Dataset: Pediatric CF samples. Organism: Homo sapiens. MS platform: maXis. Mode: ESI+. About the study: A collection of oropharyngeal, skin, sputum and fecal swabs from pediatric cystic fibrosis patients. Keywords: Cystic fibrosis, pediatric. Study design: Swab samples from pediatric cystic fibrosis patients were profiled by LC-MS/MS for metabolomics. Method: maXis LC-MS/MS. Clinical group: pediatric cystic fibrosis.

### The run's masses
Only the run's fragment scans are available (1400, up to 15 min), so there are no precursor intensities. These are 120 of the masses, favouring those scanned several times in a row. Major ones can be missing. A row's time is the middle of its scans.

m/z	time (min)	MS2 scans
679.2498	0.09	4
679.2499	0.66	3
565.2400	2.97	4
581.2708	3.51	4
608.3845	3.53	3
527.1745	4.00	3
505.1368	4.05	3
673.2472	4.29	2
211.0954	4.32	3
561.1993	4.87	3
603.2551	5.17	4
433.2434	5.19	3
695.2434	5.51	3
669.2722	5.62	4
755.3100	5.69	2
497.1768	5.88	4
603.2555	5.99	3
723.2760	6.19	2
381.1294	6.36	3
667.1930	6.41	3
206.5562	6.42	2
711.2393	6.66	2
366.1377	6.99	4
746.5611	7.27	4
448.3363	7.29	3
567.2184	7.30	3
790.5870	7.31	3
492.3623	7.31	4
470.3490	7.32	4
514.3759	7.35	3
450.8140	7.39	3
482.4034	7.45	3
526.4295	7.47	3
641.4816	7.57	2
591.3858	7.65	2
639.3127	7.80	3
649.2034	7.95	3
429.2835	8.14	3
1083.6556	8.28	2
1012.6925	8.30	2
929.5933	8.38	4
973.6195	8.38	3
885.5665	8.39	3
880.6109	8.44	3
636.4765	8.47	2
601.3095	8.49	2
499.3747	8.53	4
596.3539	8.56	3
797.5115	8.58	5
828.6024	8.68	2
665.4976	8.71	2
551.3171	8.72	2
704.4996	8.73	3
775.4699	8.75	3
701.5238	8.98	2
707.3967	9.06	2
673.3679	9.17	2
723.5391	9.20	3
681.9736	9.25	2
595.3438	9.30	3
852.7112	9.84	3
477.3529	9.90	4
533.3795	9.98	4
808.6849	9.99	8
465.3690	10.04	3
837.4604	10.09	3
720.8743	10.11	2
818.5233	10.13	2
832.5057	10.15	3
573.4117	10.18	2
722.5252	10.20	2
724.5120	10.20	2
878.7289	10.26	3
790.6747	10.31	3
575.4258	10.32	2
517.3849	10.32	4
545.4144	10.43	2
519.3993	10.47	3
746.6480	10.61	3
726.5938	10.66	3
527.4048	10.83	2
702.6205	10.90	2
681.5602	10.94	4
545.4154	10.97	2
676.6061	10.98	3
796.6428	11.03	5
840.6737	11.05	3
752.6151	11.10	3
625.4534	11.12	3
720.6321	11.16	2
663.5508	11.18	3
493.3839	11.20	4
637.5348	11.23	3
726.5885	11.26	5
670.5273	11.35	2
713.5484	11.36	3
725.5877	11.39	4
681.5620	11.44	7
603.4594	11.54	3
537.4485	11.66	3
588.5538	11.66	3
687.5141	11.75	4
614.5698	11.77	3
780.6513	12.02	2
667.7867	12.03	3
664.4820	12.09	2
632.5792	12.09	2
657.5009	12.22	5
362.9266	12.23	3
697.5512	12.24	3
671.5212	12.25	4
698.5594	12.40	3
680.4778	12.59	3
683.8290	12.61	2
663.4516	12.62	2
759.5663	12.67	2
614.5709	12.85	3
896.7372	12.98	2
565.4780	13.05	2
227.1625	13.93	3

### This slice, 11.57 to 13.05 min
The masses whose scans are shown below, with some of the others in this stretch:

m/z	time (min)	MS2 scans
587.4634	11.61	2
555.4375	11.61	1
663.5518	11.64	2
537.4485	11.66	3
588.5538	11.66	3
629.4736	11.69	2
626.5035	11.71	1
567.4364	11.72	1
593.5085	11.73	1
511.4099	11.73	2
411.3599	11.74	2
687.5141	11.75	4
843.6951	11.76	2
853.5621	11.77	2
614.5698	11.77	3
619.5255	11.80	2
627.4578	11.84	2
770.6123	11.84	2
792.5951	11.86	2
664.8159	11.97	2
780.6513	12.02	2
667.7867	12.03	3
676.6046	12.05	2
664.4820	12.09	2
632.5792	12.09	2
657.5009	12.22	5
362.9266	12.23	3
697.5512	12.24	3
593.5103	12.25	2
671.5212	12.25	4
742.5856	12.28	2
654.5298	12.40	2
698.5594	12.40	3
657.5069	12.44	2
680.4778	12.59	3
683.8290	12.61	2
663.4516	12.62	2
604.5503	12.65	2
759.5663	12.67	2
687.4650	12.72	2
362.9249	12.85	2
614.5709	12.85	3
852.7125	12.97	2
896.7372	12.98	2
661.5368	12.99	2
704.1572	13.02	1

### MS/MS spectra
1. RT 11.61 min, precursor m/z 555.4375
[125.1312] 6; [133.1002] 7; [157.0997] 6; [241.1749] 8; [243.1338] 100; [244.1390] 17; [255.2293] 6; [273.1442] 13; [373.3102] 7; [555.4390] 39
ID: Ion formula probably C31H59N2O6+. A better scan would help confirm this. (p = 0.79).
Structure candidates for C31H58N2O6 [M+H]+, most likely first:
- CCCCCCCCCCCCCCCC(=O)NC(CCC(=O)NCCCCCC(=O)O)C(=O)OC(C)(C)C, p=0.15
- CCCCCCCCCCCCCCCC(=O)NC(CCC(=O)NC(CCCC)C(=O)O)C(=O)OC(C)(C)C, p=0.12
- other, p=0.73

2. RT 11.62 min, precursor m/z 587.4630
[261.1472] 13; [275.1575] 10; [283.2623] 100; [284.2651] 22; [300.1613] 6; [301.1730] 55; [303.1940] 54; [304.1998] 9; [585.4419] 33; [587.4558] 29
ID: Ion formula C37H63O5+; adduct and structure open. A better scan would help confirm this. (p = 0.93)

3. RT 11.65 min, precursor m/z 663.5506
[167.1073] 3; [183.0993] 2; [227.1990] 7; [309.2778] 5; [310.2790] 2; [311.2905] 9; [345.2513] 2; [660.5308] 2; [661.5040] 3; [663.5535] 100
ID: Ion formula probably C41H75O6+. A better scan would help confirm this.

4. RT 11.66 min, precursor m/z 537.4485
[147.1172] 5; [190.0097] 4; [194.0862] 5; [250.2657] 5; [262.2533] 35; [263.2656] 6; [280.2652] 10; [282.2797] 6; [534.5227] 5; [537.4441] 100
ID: Ion formula C31H62NaO5+; adduct and structure open. Another ion of the same compound would help confirm this.

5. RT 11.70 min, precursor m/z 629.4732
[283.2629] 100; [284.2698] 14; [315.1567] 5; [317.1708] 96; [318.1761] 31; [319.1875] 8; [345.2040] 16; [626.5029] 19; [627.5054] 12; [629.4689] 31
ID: Ion formula probably C39H65O6+. A better scan would help confirm this.

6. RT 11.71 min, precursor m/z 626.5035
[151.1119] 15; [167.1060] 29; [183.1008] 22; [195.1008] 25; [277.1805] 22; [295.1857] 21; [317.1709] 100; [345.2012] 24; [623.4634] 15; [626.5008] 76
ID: Small ions: 151.1119 C10H15O+. Formula: undetermined. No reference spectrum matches.

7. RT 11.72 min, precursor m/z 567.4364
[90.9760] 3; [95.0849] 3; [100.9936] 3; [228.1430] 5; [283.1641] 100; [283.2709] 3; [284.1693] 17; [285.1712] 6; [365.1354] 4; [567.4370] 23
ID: Ion formula probably C37H59O4+. A better scan would help confirm this. Much of the strong signal is not assigned to this ion.

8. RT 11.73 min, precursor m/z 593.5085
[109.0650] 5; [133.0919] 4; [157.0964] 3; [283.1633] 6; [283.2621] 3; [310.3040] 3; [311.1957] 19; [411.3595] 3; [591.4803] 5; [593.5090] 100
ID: Ion formula probably C35H70NaO5+. Another ion of the same compound would help confirm this.

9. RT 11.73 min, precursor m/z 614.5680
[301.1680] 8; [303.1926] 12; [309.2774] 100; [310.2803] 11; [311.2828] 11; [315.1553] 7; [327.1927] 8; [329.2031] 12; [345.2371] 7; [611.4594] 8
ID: C37H76NO5+; most likely C37H72O5 as [M+NH4]+. No structure assigned. A better scan would help confirm this. (p = 0.78)

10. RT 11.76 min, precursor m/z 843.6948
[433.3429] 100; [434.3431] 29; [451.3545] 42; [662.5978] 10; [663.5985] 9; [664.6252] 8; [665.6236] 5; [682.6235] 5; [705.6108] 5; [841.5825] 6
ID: Ion formula probably C58H92NaO2+. (p = 0.85)

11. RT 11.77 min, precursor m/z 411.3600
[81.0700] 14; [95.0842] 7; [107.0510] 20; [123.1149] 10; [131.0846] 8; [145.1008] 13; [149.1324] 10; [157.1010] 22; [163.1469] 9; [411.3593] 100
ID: Ion formula C29H47O+; adduct and structure open.

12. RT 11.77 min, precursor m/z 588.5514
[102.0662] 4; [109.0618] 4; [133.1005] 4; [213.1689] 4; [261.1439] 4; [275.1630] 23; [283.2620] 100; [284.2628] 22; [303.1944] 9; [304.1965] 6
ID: C35H74NO5+; most likely C35H70O5 as [M+NH4]+. No structure assigned. (p = 0.85).
Structure candidates for C35H70O5 [M+NH4]+, most likely first:
- 2-[2-(2-tridecoxyethoxy)ethoxy]ethyl hexadecanoate, CCCCCCCCCCCCCCCC(=O)OCCOCCOCCOCCCCCCCCCCCCC, p=0.52
- other, p=0.48

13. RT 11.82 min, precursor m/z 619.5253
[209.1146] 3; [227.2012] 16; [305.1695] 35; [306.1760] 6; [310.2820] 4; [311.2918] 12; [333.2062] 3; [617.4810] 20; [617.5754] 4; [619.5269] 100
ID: Appears at about the same time as scan 9, and the two masses fit one molecule, C37H72O5, as [M+NH4]+ there and [M+Na]+ here. From this scan alone: Ion formula probably C39H71O5+. A better scan would help confirm this.

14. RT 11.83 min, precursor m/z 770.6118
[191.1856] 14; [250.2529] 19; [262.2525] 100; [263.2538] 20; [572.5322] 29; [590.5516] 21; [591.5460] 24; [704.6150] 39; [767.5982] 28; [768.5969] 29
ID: Neutral losses: C6H12O6 to 590.5516. Likely the lipid HexCer 38:2;O3 (C44H83NO9, [M+H]+). (p = 0.75)

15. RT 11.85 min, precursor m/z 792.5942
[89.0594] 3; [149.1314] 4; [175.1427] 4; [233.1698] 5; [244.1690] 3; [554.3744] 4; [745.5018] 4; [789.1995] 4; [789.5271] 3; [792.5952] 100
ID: Appears at about the same time as scan 14, and together they fit one molecule, C44H83NO9, as [M+H]+ there and [M+Na]+ here. So this ion is probably C44H83NNaO9+.

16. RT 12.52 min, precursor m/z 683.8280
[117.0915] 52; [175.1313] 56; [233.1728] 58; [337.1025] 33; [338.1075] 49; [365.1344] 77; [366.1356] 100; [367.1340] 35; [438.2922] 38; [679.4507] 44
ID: Small ions: 117.0915 C6H13O2+. Formula: undetermined. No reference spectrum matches.

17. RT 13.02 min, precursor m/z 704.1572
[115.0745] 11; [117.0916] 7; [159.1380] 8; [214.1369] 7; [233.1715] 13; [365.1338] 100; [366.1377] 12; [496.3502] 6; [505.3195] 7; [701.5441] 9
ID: Small ions: 159.1380 C9H19O2+. Formula: undetermined. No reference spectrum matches.

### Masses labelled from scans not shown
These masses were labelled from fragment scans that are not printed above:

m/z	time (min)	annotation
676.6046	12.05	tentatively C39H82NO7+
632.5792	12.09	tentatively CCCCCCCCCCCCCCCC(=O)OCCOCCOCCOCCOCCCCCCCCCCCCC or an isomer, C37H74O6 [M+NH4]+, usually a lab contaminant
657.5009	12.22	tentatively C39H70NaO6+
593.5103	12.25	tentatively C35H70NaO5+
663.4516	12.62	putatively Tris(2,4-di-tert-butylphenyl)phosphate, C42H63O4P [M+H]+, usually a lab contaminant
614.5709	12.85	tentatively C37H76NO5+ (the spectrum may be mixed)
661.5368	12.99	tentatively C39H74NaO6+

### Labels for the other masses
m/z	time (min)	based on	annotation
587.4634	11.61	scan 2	probably C37H63O5+
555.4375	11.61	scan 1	tentatively C31H59N2O6+
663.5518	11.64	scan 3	tentatively C41H75O6+
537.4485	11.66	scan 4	probably C31H62NaO5+
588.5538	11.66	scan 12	probably C35H70O5 [M+NH4]+
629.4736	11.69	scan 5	tentatively C39H65O6+
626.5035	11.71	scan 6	unassigned
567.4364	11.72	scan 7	tentatively C37H59O4+ (the spectrum may be mixed)
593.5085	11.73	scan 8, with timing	probably [M+Na]+ of the molecule that gives 588.5538 (C35H70O5)
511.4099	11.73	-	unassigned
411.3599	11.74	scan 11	probably C29H47O+
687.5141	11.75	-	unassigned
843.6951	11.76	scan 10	tentatively C58H92NaO2+
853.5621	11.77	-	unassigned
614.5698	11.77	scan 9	probably C37H72O5 [M+NH4]+
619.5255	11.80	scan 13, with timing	tentatively C39H71O5+, though it may just be [M+Na]+ of the molecule that gives 614.5698 (C37H72O5)
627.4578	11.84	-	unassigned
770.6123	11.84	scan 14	likely HexCer 38:2;O3, C44H83NO9 [M+H]+
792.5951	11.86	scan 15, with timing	probably [M+Na]+ of the molecule that gives 770.6123 (likely HexCer 38:2;O3)
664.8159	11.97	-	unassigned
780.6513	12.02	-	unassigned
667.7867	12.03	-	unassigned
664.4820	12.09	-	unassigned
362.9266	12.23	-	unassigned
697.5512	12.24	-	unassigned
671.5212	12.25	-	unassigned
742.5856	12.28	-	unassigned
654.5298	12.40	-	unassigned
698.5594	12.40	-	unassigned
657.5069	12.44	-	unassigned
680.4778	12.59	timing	probably [M+NH4]+ of the molecule that gives 663.4516 (putatively Tris(2,4-di-tert-butylphenyl)phosphate), usually a lab contaminant
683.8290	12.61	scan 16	unassigned
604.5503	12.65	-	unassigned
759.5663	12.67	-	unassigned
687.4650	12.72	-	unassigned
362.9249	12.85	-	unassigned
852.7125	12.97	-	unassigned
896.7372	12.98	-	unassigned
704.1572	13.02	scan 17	unassigned

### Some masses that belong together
- At 11.66 min, 2 masses probably come from one molecule, C35H70O5: 588.5538 [M+NH4]+ and 593.5085 [M+Na]+.
- At 11.84 min, 2 masses probably come from one molecule, likely HexCer 38:2;O3 (C44H83NO9): 770.6123 [M+H]+ and 792.5951 [M+Na]+.
- At 12.62 min, 2 masses probably come from one molecule, putatively Tris(2,4-di-tert-butylphenyl)phosphate (C42H63O4P), usually a lab contaminant: 663.4516 [M+H]+ and 680.4778 [M+NH4]+.